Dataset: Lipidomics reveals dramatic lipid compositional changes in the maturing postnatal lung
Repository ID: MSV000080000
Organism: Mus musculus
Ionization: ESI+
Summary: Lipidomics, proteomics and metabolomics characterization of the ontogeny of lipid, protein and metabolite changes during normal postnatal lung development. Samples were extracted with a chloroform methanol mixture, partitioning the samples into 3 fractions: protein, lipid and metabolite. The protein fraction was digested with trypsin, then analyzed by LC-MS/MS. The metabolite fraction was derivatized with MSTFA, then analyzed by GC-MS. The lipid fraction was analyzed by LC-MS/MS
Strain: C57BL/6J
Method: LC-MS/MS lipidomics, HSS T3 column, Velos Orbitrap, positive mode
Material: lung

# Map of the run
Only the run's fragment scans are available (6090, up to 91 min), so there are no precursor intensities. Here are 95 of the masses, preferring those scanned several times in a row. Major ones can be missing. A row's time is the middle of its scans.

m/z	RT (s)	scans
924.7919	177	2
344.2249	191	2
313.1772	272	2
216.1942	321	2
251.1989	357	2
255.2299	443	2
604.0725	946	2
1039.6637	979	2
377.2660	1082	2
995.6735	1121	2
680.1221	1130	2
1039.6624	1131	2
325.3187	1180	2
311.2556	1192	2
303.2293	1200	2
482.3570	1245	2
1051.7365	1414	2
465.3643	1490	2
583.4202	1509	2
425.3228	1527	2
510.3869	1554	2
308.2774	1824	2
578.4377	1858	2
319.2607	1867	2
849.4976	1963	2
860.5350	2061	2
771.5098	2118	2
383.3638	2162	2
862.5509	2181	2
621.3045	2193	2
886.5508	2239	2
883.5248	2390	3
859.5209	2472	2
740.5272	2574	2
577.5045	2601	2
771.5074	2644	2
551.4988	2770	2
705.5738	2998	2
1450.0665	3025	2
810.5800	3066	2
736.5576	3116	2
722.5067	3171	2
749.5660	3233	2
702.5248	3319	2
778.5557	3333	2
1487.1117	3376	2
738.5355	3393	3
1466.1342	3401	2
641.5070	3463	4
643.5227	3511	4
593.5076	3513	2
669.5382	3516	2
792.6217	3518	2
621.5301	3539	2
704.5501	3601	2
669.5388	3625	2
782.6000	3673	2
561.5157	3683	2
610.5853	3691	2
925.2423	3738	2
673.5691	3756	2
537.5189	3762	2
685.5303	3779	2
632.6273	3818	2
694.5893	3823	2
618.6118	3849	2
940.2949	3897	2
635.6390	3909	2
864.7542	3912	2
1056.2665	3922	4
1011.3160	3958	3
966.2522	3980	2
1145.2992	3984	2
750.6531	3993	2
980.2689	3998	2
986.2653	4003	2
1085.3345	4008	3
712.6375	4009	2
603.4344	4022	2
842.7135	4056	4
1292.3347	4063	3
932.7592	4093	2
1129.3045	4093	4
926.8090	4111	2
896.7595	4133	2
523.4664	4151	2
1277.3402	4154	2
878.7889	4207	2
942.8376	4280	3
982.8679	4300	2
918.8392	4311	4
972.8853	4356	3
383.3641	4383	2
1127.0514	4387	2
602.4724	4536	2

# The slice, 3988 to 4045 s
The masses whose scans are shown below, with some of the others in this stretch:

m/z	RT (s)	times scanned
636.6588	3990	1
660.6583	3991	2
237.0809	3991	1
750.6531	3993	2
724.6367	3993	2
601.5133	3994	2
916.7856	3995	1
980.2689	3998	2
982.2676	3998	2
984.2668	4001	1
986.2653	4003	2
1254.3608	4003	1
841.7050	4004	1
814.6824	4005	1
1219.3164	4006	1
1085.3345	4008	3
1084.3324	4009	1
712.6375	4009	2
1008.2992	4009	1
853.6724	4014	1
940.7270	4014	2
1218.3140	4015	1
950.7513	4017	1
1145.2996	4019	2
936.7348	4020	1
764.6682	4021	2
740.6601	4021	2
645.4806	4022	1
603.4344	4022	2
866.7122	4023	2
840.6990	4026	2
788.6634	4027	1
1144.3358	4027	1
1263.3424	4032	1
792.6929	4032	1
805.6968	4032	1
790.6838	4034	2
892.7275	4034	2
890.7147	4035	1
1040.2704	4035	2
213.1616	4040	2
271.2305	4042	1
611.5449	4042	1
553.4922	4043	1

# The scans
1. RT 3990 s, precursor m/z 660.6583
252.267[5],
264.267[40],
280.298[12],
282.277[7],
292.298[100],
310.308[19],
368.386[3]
Lipid: Cer 44:1;O2 (C44H87NO3, [M+H-H2O]+). Only the total of carbons and double bonds is known.
Assigned peaks: 252.267 C17H34N+; 264.267 C18H34N+; 280.298 C19H38N+; 282.277 C18H36NO+; 292.298 C20H38N+; 310.308 C20H40NO+

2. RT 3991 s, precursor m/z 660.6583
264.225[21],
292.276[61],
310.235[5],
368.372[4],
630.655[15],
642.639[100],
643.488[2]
Best ion formula, uncertain: C44H86NO2+. A better scan would help confirm this.

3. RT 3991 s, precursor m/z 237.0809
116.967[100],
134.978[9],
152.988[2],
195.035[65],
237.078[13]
Likely inorganic or metal-containing ion.

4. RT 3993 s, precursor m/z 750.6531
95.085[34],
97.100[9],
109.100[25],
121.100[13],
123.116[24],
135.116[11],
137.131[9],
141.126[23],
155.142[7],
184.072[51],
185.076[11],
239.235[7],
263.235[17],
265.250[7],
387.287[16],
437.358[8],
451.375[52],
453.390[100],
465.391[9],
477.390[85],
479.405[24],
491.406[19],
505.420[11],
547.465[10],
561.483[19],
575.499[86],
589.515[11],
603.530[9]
triacylglycerol; TG 43:2; C46H84O6; [M+NH4]+. Sum composition; the individual chains are not resolved.
Assigned peaks: 95.085 C7H11+; 97.100 C7H13+; 109.100 C8H13+; 121.100 C9H13+; 123.116 C9H15+; 135.116 C10H15+; 137.131 C10H17+; 141.126 C9H17O+; 155.142 C10H19O+; 239.235 C16H31O+; 263.235 C18H31O+; 265.250 C18H33O+; 387.287 C25H39O3+; 437.358 C27H49O4+; 451.375 C28H51O4+; 453.390 C28H53O4+; 465.391 C29H53O4+; 477.390 C30H53O4+; 479.405 C30H55O4+; 491.406 C31H55O4+; 505.420 C32H57O4+; 561.483 C36H65O4+; 575.499 C37H67O4+; 589.515 C38H69O4+; 603.530 C39H71O4+

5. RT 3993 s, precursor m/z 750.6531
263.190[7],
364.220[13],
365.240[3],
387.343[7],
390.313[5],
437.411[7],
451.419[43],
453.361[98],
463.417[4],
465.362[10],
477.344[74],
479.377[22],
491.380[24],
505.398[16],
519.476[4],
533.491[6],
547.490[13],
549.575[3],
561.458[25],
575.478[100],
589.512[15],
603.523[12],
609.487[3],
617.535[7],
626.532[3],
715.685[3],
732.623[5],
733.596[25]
The ion is C46H88NO6+. A better scan would help confirm this. Much of the strong signal is not assigned to this ion.

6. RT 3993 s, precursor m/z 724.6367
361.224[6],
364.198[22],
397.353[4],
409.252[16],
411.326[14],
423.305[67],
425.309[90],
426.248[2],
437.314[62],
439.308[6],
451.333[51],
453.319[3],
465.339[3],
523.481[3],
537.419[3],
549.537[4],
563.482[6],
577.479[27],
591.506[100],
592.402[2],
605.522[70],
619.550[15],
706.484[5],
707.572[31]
The ion is C44H86NO6+. A better scan would help confirm this. Much of the strong signal is not assigned to this ion.

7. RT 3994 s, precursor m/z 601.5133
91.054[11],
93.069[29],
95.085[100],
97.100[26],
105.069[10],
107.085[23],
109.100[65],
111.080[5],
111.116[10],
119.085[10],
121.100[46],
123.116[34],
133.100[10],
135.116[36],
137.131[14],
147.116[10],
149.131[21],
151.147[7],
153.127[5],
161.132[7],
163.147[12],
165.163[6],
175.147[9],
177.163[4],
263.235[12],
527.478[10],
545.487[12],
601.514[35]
Likely formula C39H70O5 ([M+H-H2O]+, ion C39H69O4+).
Assigned peaks: 91.054 C7H7+; 93.069 C7H9+; 95.085 C7H11+; 97.100 C7H13+; 105.069 C8H9+; 107.085 C8H11+; 109.100 C8H13+; 111.080 C7H11O+; 111.116 C8H15+; 119.085 C9H11+; 121.100 C9H13+; 123.116 C9H15+; 133.100 C10H13+; 135.116 C10H15+; 137.131 C10H17+; 147.116 C11H15+; 149.131 C11H17+; 151.147 C11H19+; 153.127 C10H17O+; 161.132 C12H17+; 163.147 C12H19+; 165.163 C12H21+; 175.147 C13H19+; 177.163 C13H21+; 263.235 C18H31O+; 527.478 C36H63O2+ loss of C3H6O2; 545.487 C36H65O3+ loss of C3H4O; 601.514 precursor

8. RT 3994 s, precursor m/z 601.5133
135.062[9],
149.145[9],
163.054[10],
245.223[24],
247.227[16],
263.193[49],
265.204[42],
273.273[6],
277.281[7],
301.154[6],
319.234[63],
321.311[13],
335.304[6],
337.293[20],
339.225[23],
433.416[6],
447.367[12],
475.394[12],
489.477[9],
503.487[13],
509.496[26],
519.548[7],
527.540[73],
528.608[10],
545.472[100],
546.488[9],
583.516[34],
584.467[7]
Best ion formula, uncertain: C39H69O4+. Much of the strong signal is not assigned to this ion.

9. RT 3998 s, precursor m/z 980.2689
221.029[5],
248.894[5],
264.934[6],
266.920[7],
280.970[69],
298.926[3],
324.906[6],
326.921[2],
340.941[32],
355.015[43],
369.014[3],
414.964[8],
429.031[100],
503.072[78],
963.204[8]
Likely siloxane background ion. A better scan would help confirm this.

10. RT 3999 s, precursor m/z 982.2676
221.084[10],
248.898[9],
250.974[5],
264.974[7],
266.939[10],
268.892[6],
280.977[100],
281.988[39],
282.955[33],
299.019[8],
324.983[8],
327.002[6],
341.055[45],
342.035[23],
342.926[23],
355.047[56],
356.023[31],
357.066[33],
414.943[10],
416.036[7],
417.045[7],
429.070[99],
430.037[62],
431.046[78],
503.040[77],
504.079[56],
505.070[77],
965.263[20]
Likely siloxane background ion. A better scan would help confirm this.

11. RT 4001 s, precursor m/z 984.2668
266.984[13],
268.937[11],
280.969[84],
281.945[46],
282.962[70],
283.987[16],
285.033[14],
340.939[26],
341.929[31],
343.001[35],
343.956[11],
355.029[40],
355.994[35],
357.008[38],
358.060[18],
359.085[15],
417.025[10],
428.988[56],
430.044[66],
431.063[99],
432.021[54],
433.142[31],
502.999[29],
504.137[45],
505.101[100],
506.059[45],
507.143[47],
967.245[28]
Likely siloxane background ion. A better scan would help confirm this.

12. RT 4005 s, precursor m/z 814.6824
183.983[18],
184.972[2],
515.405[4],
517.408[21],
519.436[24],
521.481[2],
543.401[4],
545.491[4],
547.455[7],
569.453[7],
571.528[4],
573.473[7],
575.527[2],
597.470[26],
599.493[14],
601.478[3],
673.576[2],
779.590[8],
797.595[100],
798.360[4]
Best ion formula, uncertain: C51H92NO6+. Much of the strong signal is not assigned to this ion.

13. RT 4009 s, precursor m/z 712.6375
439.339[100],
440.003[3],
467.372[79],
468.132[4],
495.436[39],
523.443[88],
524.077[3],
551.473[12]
The ion is C43H86NO6+. A better scan would help confirm this. Much of the strong signal is not assigned to this ion.

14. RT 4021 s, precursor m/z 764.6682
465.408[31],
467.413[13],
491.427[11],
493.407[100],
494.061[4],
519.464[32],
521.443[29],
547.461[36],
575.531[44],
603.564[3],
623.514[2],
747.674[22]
Best ion formula, uncertain: C47H90NO6+.

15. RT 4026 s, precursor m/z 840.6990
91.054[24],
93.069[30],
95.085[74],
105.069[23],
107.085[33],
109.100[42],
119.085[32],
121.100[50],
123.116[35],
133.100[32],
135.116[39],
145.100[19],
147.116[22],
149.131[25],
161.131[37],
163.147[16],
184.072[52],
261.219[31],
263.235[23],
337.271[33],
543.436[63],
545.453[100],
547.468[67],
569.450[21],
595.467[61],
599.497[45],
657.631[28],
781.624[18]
Lipid: TG 50:6 (C53H90O6, [M+NH4]+).
Assigned peaks: 91.054 C7H7+; 93.069 C7H9+; 95.085 C7H11+; 105.069 C8H9+; 107.085 C8H11+; 109.100 C8H13+; 119.085 C9H11+; 121.100 C9H13+; 123.116 C9H15+; 133.100 C10H13+; 135.116 C10H15+; 145.100 C11H13+; 147.116 C11H15+; 149.131 C11H17+; 161.131 C12H17+; 163.147 C12H19+; 261.219 C18H29O+; 263.235 C18H31O+; 337.271 C21H37O3+; 543.436 C35H59O4+; 545.453 C35H61O4+; 547.468 C35H63O4+; 595.467 C39H63O4+; 599.497 C39H67O4+; 657.631 C48H81+

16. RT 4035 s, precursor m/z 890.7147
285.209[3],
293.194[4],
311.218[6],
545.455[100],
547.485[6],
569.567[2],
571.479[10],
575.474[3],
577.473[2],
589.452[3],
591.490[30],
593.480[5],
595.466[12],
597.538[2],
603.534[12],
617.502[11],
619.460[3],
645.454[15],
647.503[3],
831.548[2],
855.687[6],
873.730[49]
The ion is C57H96NO6+. Class: Glycerolipids.
Assigned peaks: 293.194 C14H29O6+; 547.485 C39H63O+; 595.466 C39H63O4+; 603.534 C42H69NO+•

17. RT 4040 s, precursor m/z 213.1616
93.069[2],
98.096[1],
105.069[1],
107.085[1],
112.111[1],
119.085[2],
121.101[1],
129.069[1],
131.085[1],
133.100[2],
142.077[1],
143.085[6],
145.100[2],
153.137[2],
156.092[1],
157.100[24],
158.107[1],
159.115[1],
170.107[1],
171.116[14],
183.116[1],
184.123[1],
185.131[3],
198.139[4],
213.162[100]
The ion is C16H21+.
Assigned peaks: 93.069 C7H9+; 105.069 C8H9+; 107.085 C8H11+; 119.085 C9H11+ loss of C7H10; 121.101 C9H13+ loss of C7H8; 133.100 C10H13+ loss of C6H8; 143.085 C11H11+ loss of C5H10; 145.100 C11H13+ loss of C5H8; 157.100 C12H13+ loss of C4H8; 171.116 C13H15+ loss of C3H6; 185.131 C14H17+ loss of C2H4; 198.139 C15H18+•; 213.162 precursor

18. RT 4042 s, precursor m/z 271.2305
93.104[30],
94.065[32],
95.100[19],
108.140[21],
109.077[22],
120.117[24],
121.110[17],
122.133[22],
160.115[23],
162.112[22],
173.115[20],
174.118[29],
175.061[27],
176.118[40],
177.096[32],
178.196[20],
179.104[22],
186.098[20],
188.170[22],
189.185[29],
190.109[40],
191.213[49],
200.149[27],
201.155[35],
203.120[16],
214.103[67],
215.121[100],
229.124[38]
Unassigned.

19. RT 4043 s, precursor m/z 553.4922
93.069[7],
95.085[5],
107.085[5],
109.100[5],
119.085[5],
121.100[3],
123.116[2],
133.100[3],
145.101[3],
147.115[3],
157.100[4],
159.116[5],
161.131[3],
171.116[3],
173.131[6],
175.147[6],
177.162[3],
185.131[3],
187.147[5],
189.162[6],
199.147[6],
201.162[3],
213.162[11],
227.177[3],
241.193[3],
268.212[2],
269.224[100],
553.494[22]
The ion is C38H65O2+.
Assigned peaks: 93.069 C7H9+; 95.085 C7H11+; 107.085 C8H11+; 109.100 C8H13+; 119.085 C9H11+; 159.116 C12H15+; 173.131 C13H17+; 175.147 C13H19+; 187.147 C14H19+; 189.162 C14H21+; 199.147 C15H19+; 213.162 C16H21+; 269.224 C20H29+; 553.494 precursor

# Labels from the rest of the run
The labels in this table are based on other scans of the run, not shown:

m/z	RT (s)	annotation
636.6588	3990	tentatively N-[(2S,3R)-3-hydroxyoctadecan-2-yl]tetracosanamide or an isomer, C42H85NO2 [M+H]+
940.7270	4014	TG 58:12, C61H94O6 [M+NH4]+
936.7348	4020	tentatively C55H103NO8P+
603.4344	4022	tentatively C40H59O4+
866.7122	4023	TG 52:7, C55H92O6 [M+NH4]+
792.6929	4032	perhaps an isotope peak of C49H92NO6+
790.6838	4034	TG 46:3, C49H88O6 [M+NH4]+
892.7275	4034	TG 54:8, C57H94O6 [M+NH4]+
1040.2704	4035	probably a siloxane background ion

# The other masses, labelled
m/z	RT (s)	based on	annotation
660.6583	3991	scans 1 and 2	Cer 44:1;O2, C44H87NO3 [M+H-H2O]+
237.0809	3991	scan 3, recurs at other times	probably an inorganic or metal-containing ion (perhaps background, or a peak's tail)
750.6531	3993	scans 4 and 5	TG 43:2, C46H84O6 [M+NH4]+
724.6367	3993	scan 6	probably C44H86NO6+ (the spectrum may be mixed)
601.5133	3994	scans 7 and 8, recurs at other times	probably C39H70O5 [M+H-H2O]+ (perhaps background, or a peak's tail)
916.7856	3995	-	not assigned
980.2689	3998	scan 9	probably a siloxane background ion
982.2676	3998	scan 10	probably a siloxane background ion
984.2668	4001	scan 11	probably a siloxane background ion
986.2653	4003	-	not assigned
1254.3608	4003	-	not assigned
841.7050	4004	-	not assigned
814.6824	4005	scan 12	tentatively C51H92NO6+ (the spectrum may be mixed)
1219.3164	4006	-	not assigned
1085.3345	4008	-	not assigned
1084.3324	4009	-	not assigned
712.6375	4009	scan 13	probably C43H86NO6+ (the spectrum may be mixed)
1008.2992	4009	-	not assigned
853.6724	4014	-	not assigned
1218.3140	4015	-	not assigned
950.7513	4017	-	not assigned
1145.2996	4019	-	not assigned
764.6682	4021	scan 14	tentatively C47H90NO6+
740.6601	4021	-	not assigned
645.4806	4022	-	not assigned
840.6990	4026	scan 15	TG 50:6, C53H90O6 [M+NH4]+
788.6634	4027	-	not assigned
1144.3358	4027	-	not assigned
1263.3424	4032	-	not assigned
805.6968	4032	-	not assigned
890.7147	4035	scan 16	C57H96NO6+
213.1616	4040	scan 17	C16H21+
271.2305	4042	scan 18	not assigned
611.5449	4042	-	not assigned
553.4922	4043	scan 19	C38H65O2+